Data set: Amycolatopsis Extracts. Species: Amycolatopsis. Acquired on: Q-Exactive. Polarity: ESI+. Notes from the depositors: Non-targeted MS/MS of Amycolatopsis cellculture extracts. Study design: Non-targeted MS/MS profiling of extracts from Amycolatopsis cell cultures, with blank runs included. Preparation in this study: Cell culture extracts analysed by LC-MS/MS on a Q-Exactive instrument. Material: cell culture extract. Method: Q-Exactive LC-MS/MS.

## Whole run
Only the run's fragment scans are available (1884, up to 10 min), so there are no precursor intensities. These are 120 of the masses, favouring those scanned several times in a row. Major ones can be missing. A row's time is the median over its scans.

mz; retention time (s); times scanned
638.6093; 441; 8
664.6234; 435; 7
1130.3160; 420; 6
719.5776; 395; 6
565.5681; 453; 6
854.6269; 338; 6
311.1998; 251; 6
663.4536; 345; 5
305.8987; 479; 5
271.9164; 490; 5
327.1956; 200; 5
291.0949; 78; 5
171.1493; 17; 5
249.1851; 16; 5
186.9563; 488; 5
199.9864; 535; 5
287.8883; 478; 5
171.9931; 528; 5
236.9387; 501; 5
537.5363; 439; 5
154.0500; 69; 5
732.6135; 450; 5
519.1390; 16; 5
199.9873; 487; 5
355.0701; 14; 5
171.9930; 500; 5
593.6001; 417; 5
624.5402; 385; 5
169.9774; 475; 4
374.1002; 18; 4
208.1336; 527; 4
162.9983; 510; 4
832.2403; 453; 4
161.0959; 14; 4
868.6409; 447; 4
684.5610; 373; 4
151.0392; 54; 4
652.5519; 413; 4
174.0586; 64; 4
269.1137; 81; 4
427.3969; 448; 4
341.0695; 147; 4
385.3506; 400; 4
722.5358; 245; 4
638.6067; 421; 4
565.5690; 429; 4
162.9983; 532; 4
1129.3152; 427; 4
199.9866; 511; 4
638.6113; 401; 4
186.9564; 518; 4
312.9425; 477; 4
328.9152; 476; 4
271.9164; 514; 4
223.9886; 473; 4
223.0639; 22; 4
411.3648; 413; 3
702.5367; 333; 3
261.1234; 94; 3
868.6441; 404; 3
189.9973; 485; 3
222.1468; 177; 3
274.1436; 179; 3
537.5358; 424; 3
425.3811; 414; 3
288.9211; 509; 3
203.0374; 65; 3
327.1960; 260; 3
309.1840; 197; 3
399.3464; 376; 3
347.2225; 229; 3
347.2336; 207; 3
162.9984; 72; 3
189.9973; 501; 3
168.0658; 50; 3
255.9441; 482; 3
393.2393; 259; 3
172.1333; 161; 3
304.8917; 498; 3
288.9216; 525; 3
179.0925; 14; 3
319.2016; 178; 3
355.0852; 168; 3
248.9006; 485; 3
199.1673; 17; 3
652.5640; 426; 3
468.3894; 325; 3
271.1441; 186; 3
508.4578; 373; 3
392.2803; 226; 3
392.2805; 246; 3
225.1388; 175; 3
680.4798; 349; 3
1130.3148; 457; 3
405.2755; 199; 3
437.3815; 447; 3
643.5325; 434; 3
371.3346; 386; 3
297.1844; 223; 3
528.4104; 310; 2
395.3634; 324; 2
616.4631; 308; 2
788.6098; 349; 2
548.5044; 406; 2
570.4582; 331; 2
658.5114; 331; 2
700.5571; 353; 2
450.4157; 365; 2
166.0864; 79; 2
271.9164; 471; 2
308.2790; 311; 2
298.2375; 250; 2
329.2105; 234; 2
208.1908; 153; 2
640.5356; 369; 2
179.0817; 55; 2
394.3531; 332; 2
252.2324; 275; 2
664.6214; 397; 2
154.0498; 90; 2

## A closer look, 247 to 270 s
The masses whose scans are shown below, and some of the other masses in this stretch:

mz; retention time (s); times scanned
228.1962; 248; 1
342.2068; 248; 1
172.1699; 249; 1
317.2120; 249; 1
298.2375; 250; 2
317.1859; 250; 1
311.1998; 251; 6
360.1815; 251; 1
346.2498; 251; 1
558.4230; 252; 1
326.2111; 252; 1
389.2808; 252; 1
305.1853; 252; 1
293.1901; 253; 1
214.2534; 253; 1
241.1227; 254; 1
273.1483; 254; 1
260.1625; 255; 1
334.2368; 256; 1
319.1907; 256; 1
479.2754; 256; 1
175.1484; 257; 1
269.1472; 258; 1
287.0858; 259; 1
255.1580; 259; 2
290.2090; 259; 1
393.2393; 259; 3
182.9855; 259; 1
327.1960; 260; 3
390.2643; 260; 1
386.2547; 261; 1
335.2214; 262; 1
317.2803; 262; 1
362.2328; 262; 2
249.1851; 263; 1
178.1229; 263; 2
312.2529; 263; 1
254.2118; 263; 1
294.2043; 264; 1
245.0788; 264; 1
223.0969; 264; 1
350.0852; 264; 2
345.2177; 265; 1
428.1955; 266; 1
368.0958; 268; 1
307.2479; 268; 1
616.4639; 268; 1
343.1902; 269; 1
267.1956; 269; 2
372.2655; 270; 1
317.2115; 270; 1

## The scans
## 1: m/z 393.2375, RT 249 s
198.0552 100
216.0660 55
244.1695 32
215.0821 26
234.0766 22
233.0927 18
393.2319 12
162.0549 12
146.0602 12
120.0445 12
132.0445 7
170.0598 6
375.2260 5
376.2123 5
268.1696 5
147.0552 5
Ion C21H33N2O5+, likely [M+H]+ of C21H32N2O5; structure open.
Peak assignments:
120.0445 C7H6NO+
132.0445 C8H6NO+
146.0602 C9H8NO+
147.0552 C8H7N2O+
162.0549 C9H8NO2+
170.0598 C11H8NO+
198.0552 C12H8NO2+
215.0821 C12H11N2O2+
216.0660 C12H10NO3+
233.0927 C12H13N2O3+
234.0766 C12H12NO4+
244.1695 C16H22NO+
268.1696 C18H22NO+
375.2260 C21H31N2O4+ (H2O lost)
376.2123 C21H30NO5+ (NH3 lost)

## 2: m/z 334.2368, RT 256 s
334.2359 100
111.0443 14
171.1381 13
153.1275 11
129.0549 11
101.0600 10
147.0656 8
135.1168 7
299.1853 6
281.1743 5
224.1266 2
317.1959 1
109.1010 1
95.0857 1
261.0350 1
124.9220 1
Ion formula probably C18H33NNaO3+. Another ion of the same compound would help confirm this.
Peak assignments:
95.0857 C7H11+
101.0600 C5H9O2+
109.1010 C8H13+
111.0443 C6H7O2+
129.0549 C6H9O3+
135.1168 C10H15+
153.1275 C10H17O+
171.1381 C10H19O2+
224.1266 C10H19NNaO3+
334.2359 C18H33NNaO3+ (precursor)

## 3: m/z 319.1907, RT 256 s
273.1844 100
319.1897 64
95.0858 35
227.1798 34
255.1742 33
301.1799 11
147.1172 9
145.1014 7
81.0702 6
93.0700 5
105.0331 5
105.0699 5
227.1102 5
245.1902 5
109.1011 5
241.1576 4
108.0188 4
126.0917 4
Ion C19H27O4+, likely [M+H]+ of C19H26O4; structure open.
Peak assignments:
81.0702 C6H9+
93.0700 C7H9+
95.0858 C7H11+
105.0331 C7H5O+
105.0699 C8H9+
109.1011 C8H13+
145.1014 C11H13+
147.1172 C11H15+
227.1798 C17H23+ (C2H4O4 lost)
241.1576 C17H21O+ (C2H6O3 lost)
245.1902 C17H25O+ (C2H2O3 lost)
255.1742 C18H23O+ (CH2O2 + H2O lost)
273.1844 C18H25O2+ (CH2O2 lost)
301.1799 C19H25O3+ (H2O lost)
319.1897 C19H27O4+ (precursor)

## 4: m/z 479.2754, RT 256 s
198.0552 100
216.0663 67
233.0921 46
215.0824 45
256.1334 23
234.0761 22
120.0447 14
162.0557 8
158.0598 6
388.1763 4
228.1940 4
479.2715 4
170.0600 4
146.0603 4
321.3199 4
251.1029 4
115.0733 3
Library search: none. Formula candidates: C25H39N2O7+ 0.37.

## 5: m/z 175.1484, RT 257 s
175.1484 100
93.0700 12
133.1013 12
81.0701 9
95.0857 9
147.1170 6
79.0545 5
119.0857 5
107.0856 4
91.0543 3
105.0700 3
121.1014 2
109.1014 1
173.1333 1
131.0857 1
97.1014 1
Ion formula C13H19+; adduct and structure open.
Peak assignments:
79.0545 C6H7+ (C7H12 lost)
81.0701 C6H9+ (C7H10 lost)
91.0543 C7H7+ (C6H12 lost)
93.0700 C7H9+ (C6H10 lost)
95.0857 C7H11+ (C6H8 lost)
97.1014 C7H13+ (C6H6 lost)
105.0700 C8H9+ (C5H10 lost)
107.0856 C8H11+ (C5H8 lost)
109.1014 C8H13+ (C5H6 lost)
119.0857 C9H11+ (C4H8 lost)
121.1014 C9H13+ (C4H6 lost)
131.0857 C10H11+ (C3H8 lost)
133.1013 C10H13+ (C3H6 lost)
147.1170 C11H15+ (C2H4 lost)
175.1484 C13H19+ (precursor)

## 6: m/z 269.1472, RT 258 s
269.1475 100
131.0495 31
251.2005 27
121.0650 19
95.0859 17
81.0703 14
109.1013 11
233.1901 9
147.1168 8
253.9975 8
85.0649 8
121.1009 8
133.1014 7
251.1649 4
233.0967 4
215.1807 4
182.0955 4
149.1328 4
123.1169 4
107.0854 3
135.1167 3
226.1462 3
Ion formula C11H22N2NaO4+; adduct and structure open. Another ion of the same compound would help confirm this.
Peak assignments:
81.0703 C6H9+
85.0649 C5H9O+
95.0859 C7H11+
107.0854 C8H11+
109.1013 C8H13+
121.0650 C8H9O+
121.1009 C9H13+
123.1169 C9H15+
131.0495 C9H7O+
133.1014 C10H13+
135.1167 C10H15+
147.1168 C11H15+
269.1475 C11H22N2NaO4+ (precursor)

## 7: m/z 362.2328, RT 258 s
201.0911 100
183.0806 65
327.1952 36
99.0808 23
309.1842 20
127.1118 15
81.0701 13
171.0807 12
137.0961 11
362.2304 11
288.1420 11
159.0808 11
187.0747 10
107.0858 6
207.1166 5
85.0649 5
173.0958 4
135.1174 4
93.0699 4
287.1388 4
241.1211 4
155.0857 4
Ion C21H32NO4+, likely [M+NH4]+ of C21H28O4; structure open.
Peak assignments:
81.0701 C6H9+
85.0649 C5H9O+
93.0699 C7H9+
99.0808 C6H11O+
107.0858 C8H11+
127.1118 C8H15O+
135.1174 C10H15+
137.0961 C9H13O+
159.0808 C11H11O+
171.0807 C12H11O+
173.0958 C12H13O+
183.0806 C13H11O+
187.0747 C12H11O2+
201.0911 C13H13O2+
309.1842 C21H25O2+ (2 H2O + NH3 lost)
327.1952 C21H27O3+ (H2O + NH3 lost)
362.2304 C21H32NO4+ (precursor)
Possible structures for C21H28O4 [M+NH4]+ (probability):
Formebolone, CC12C=C(C=O)C(=O)C=C1CCC1C2C(O)CC2(C)C1CCC2(C)O 0.39
Pestalotioquinol A, C=C(C#Cc1cc(O)ccc1O)CCC=C(C)CCC(O)C(C)(C)O 0.03
something else 0.58

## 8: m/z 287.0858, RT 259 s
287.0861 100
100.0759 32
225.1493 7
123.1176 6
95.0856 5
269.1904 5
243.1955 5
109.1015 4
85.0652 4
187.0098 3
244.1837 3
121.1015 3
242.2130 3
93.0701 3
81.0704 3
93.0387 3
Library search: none. Formula candidates: C15H15N2O2S+ 0.24. Small ions: 121.1015 C9H13+, 95.0856 C7H11+, 93.0701 C7H9+, 81.0704 C6H9+.

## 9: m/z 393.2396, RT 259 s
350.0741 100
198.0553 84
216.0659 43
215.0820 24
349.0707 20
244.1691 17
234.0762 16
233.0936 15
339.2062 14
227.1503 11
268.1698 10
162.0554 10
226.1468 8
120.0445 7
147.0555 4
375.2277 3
Ion C21H33N2O5+, likely [M+H]+ of C21H32N2O5; structure open.
Peak assignments:
120.0445 C7H6NO+
162.0554 C9H8NO2+
198.0553 C12H8NO2+
215.0820 C12H11N2O2+
216.0659 C12H10NO3+
233.0936 C12H13N2O3+
234.0762 C12H12NO4+
244.1691 C16H22NO+
268.1698 C18H22NO+
339.2062 C21H27N2O2+ (3 H2O lost)

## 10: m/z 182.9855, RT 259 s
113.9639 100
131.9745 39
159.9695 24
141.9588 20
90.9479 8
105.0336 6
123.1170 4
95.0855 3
Reads as inorganic or metal-containing ion.

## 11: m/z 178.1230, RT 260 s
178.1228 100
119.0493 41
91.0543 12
Ion formula C11H16NO+; adduct and structure open.
Peak assignments:
91.0543 C7H7+ (C4H9NO lost)
119.0493 C8H7O+ (C3H9N lost)
178.1228 C11H16NO+ (precursor)
Possible structures for C11H16NO [M]+ (probability):
trimethyl(phenacyl)azanium, C[N+](C)(C)CC(=O)c1ccccc1 0.15
(2-formylphenyl)methyl-trimethylazanium, C[N+](C)(C)Cc1ccccc1C=O 0.05
something else 0.80

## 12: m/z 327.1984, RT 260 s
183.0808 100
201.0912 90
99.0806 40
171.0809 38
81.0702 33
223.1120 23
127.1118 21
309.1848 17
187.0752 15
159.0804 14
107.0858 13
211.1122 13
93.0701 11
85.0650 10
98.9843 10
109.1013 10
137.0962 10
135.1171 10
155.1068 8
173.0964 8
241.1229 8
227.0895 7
Appears at about the same time as scan 7, and together they fit one molecule, C21H28O4, as [M+NH4]+ there and [M+H-H2O]+ here. So this ion is probably C21H27O3+.
Peak assignments:
81.0702 C6H9+
85.0650 C5H9O+
93.0701 C7H9+
99.0806 C6H11O+
107.0858 C8H11+
109.1013 C8H13+
127.1118 C8H15O+
135.1171 C10H15+
137.0962 C9H13O+
155.1068 C9H15O2+
159.0804 C11H11O+
171.0809 C12H11O+
173.0964 C12H13O+
183.0808 C13H11O+
187.0752 C12H11O2+
201.0912 C13H13O2+
211.1122 C15H15O+
223.1120 C16H15O+
241.1229 C16H17O2+ (C5H10O lost)
309.1848 C21H25O2+ (H2O lost)

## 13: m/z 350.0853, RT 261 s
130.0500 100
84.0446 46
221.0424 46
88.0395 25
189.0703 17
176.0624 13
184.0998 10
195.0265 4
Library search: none. Formula candidates: C20H16NO3S+ 0.45. Losses from the precursor: C5H7NO3 to 221.0424. Small ions: 130.0500 C5H8NO3+, 88.0395 C3H6NO2+, 84.0446 C4H6NO+. Often a marker: 84.0446 (glutamate or glutamine fragment); isomers are possible.

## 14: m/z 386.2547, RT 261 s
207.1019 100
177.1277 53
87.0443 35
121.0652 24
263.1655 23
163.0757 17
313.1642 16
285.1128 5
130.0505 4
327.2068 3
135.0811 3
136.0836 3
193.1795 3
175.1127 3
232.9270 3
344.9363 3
Likely Cc1cc(CCC(=O)OCCOCCOCCO)cc(C(C)(C)C)c1O (C20H32O6, [M+NH4]+). Likely class: Benzene and substituted derivatives.
Peak assignments:
87.0443 C4H7O2+
121.0652 C8H9O+
163.0757 C10H11O2+
177.1277 C12H17O+ from *Cc1cc(C)c(O)c(C(C)(C)C)c1
207.1019 C12H15O3+
313.1642 C16H25O6+ from *c1cc(CCC(=O)OCCOCCOCCO)cc(C)c1O
Possible structures for C20H32O6 [M+NH4]+ (probability):
Cc1cc(CCC(=O)OCCOCCOCCO)cc(C(C)(C)C)c1O 0.71
something else 0.29

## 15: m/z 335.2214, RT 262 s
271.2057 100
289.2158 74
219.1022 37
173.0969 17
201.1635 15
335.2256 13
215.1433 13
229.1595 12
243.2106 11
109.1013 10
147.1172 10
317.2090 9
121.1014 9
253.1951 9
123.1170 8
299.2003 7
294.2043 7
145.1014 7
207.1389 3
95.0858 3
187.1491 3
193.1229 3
Ion C20H31O4+, likely [M+H]+ of C20H30O4; structure open.
Peak assignments:
109.1013 C8H13+
121.1014 C9H13+
123.1170 C9H15+
145.1014 C11H13+
147.1172 C11H15+
173.0969 C12H13O+
201.1635 C15H21+
215.1433 C15H19O+
219.1022 C13H15O3+
229.1595 C16H21O+
243.2106 C18H27+ (C2H4O4 lost)
253.1951 C19H25+
271.2057 C19H27O+ (CH2O2 + H2O lost)
289.2158 C19H29O2+ (CH2O2 lost)
299.2003 C20H27O2+ (2 H2O lost)
335.2256 C20H31O4+ (precursor)

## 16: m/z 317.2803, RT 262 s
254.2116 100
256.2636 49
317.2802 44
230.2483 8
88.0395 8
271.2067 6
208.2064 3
Ion formula C17H37N2O3+; adduct and structure open.
Peak assignments:
88.0395 C3H6NO2+
230.2483 C14H32NO+ (C3H5NO2 lost)
254.2116 C15H28NO2+
256.2636 C16H34NO+ (CH3NO2 lost)
317.2802 C17H37N2O3+ (precursor)

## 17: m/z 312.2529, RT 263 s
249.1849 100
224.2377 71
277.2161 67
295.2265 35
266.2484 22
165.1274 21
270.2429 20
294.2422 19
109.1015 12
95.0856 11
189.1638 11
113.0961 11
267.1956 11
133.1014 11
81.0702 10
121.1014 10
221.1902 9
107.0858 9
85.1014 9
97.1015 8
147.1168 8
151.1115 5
Ion formula C18H34NO3+; adduct and structure open.
Peak assignments:
81.0702 C6H9+
85.1014 C6H13+
95.0856 C7H11+
97.1015 C7H13+
107.0858 C8H11+
109.1015 C8H13+
113.0961 C7H13O+
121.1014 C9H13+
133.1014 C10H13+
147.1168 C11H15+
151.1115 C10H15O+
165.1274 C11H17O+
221.1902 C15H25O+ (C3H9NO2 lost)
224.2377 C15H30N+ (C3H4O3 lost)
249.1849 C16H25O2+
266.2484 C17H32NO+ (CH2O2 lost)
267.1956 C16H27O3+ (C2H7N lost)
270.2429 C16H32NO2+ (C2H2O lost)
277.2161 C18H29O2+ (H2O + NH3 lost)
294.2422 C18H32NO2+ (H2O lost)
295.2265 C18H31O3+ (NH3 lost)
Possible structures for C18H33NO3 [M+H]+ (probability):
CCCCCCC=CCCCCCCC(NC(C)=O)C(=O)O (in silico) 0.18
something else 0.82

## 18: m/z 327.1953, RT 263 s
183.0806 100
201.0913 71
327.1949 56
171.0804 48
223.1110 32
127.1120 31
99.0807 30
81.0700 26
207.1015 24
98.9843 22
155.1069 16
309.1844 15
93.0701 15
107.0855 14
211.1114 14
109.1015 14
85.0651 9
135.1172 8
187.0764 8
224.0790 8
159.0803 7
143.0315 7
Elutes with scan 7, and together they fit one molecule, C21H28O4, as [M+NH4]+ there and [M+H-H2O]+ here. The ion is then C21H27O3+.
Peak assignments:
81.0700 C6H9+
85.0651 C5H9O+
93.0701 C7H9+
99.0807 C6H11O+
107.0855 C8H11+
109.1015 C8H13+
127.1120 C8H15O+
135.1172 C10H15+
155.1069 C9H15O2+
159.0803 C11H11O+
171.0804 C12H11O+
183.0806 C13H11O+
187.0764 C12H11O2+
201.0913 C13H13O2+
207.1015 C12H15O3+
211.1114 C15H15O+
223.1110 C16H15O+
309.1844 C21H25O2+ (H2O lost)
327.1949 C21H27O3+ (precursor)

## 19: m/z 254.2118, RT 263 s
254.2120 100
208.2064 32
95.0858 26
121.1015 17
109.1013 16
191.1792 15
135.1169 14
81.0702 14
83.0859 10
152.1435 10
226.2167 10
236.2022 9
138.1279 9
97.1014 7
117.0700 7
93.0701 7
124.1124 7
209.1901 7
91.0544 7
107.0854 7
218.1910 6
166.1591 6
Ion formula C15H28NO2+; adduct and structure open.
Peak assignments:
81.0702 C6H9+
83.0859 C6H11+
91.0544 C7H7+
93.0701 C7H9+
95.0858 C7H11+
97.1014 C7H13+
107.0854 C8H11+
109.1013 C8H13+
117.0700 C9H9+
121.1015 C9H13+
124.1124 C8H14N+
135.1169 C10H15+
138.1279 C9H16N+
152.1435 C10H18N+
166.1591 C11H20N+ (C4H8O2 lost)
191.1792 C14H23+ (CH5NO2 lost)
208.2064 C14H26N+ (CH2O2 lost)
209.1901 C14H25O+ (CH3NO lost)
218.1910 C15H24N+ (2 H2O lost)
226.2167 C14H28NO+ (CO lost)
236.2022 C15H26NO+ (H2O lost)
254.2120 C15H28NO2+ (precursor)

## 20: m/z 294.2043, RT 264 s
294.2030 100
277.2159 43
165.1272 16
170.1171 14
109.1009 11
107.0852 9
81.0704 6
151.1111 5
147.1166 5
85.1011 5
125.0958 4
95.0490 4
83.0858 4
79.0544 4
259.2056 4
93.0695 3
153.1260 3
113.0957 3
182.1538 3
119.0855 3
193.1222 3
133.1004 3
Ion C15H29NNaO3+, likely [M+Na]+ of C15H29NO3; structure open. Another ion of the same compound would help confirm this.
Peak assignments:
79.0544 C6H7+
81.0704 C6H9+
83.0858 C6H11+
85.1011 C6H13+
93.0695 C7H9+
95.0490 C6H7O+
107.0852 C8H11+
109.1009 C8H13+
113.0957 C7H13O+
119.0855 C9H11+
125.0958 C8H13O+
133.1004 C10H13+
147.1166 C11H15+
151.1111 C10H15O+
153.1260 C8H18NaO+
165.1272 C11H17O+
170.1171 C9H16NO2+
182.1538 C11H20NO+
193.1222 C12H17O2+
294.2030 C15H29NNaO3+ (precursor)

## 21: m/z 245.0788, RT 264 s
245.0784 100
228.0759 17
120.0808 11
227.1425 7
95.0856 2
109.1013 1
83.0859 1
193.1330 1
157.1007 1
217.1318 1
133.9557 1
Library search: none. No confident formula. Small ions: 157.1007 C12H13+, 109.1013 C8H13+, 95.0856 C7H11+, 83.0859 C6H11+.

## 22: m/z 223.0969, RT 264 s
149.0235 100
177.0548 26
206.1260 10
Tentatively Diethyl phthalate, CCOC(=O)c1ccccc1C(=O)OCC (C12H14O4, [M+H]+). Likely class: Benzene and substituted derivatives.
Peak assignments:
149.0235 C8H5O3+ (C4H10O lost)
177.0548 C10H9O3+ (C2H6O lost)
Possible structures for C12H14O4 [M+H]+ (probability):
Diethyl phthalate, CCOC(=O)c1ccccc1C(=O)OCC 0.51
Monobutyl phthalate, CCCCOC(=O)c1ccccc1C(=O)O 0.05
something else 0.44

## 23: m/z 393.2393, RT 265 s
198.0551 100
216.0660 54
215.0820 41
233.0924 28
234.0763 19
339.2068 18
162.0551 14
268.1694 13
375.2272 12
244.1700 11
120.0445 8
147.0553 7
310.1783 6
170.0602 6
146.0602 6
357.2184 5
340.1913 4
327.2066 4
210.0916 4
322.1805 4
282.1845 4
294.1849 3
Ion C21H33N2O5+, likely [M+H]+ of C21H32N2O5; structure open.
Peak assignments:
120.0445 C7H6NO+
146.0602 C9H8NO+
147.0553 C8H7N2O+
162.0551 C9H8NO2+
170.0602 C11H8NO+
198.0551 C12H8NO2+
215.0820 C12H11N2O2+
216.0660 C12H10NO3+
233.0924 C12H13N2O3+
234.0763 C12H12NO4+
244.1700 C16H22NO+
268.1694 C18H22NO+
339.2068 C21H27N2O2+ (3 H2O lost)
340.1913 C21H26NO3+ (2 H2O + NH3 lost)
357.2184 C21H29N2O3+ (2 H2O lost)
375.2272 C21H31N2O4+ (H2O lost)

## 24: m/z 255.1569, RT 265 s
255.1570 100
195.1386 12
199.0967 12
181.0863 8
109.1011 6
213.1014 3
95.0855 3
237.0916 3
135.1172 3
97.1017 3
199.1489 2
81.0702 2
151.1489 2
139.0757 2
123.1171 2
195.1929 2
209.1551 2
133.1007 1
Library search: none. No confident formula. Small ions: 133.1007 C10H13+, 97.1017 C7H13+.

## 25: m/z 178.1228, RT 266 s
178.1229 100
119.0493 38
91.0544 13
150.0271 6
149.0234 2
Ion formula C11H16NO+; adduct and structure open.
Peak assignments:
91.0544 C7H7+ (C4H9NO lost)
119.0493 C8H7O+ (C3H9N lost)
178.1229 C11H16NO+ (precursor)
Possible structures for C11H16NO [M]+ (probability):
trimethyl(phenacyl)azanium, C[N+](C)(C)CC(=O)c1ccccc1 0.31
something else 0.69

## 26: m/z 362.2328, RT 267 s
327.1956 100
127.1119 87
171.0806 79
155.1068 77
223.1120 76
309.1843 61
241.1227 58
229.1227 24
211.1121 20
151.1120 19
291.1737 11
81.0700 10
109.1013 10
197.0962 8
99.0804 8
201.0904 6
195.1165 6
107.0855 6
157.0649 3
Ion C21H32NO4+, likely [M+NH4]+ of C21H28O4; structure open.
Peak assignments:
81.0700 C6H9+
99.0804 C6H11O+
107.0855 C8H11+
109.1013 C8H13+
127.1119 C8H15O+
151.1120 C10H15O+
155.1068 C9H15O2+
171.0806 C12H11O+
195.1165 C15H15+
197.0962 C14H13O+
201.0904 C13H13O2+
229.1227 C15H17O2+
291.1737 C21H23O+
309.1843 C21H25O2+ (2 H2O + NH3 lost)
327.1956 C21H27O3+ (H2O + NH3 lost)

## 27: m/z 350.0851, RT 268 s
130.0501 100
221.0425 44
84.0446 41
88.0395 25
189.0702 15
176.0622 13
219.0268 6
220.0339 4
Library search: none. Formula candidates: C20H16NO3S+ 0.56. Under C20H16NO3S+: assigned product ions: 221.0425 C15H9S+, 189.0702 C15H9+, 130.0501 C5H8NO3+, 88.0395 C3H6NO2+, 84.0446 C4H6NO+. Losses from the precursor: C5H7NO3 to 221.0425.

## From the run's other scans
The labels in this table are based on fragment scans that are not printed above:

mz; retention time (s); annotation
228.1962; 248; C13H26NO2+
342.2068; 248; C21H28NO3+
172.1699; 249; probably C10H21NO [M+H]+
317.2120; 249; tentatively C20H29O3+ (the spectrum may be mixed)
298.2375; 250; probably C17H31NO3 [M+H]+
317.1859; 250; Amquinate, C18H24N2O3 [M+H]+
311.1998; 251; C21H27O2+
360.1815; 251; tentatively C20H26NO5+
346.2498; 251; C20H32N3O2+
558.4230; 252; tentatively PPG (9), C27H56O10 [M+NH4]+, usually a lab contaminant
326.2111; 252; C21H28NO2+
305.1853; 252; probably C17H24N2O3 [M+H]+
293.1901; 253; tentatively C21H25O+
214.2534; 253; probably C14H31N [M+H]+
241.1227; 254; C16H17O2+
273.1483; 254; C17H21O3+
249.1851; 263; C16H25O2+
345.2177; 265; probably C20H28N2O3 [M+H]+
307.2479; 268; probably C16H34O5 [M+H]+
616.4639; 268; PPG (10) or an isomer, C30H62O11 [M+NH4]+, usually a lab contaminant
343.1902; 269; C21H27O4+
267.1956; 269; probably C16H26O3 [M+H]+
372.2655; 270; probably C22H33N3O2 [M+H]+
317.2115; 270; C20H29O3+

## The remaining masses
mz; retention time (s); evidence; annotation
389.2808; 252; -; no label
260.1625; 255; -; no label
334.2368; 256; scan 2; tentatively C18H33NNaO3+
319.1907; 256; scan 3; probably C19H26O4 [M+H]+
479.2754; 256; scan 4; no label
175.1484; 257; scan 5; C13H19+
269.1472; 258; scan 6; probably C11H22N2NaO4+
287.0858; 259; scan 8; no label
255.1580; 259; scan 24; no label
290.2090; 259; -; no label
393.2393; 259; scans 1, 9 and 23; probably C21H32N2O5 [M+H]+
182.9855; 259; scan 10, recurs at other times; probably an inorganic or metal-containing ion (perhaps background, or a peak's tail)
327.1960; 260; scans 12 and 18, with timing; probably [M+H-H2O]+ of the molecule that gives 362.2328 (C21H28O4)
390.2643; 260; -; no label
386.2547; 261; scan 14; likely Cc1cc(CCC(=O)OCCOCCOCCO)cc(C(C)(C)C)c1O, C20H32O6 [M+NH4]+, usually a lab contaminant
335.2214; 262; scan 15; probably C20H30O4 [M+H]+
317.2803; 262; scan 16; C17H37N2O3+
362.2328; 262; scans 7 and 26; probably C21H28O4 [M+NH4]+
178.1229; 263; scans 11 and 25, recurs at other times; C11H16NO+ (perhaps background, or a peak's tail)
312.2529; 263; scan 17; C18H34NO3+
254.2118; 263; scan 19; C15H28NO2+
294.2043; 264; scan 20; probably C15H29NO3 [M+Na]+
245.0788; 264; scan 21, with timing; probably [M+Na]+ of the molecule that gives 223.0969 (tentatively Diethyl phthalate), usually a lab contaminant
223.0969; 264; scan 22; tentatively Diethyl phthalate, C12H14O4 [M+H]+, usually a lab contaminant
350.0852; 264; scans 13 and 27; no label
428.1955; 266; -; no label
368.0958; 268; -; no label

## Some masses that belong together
- At 262 s, 2 masses probably come from one molecule, C21H28O4: 362.2328 [M+NH4]+ and 327.1960 [M+H-H2O]+.
- At 264 s, 2 masses probably come from one molecule, tentatively Diethyl phthalate (C12H14O4), usually a lab contaminant: 223.0969 [M+H]+ and 245.0788 [M+Na]+.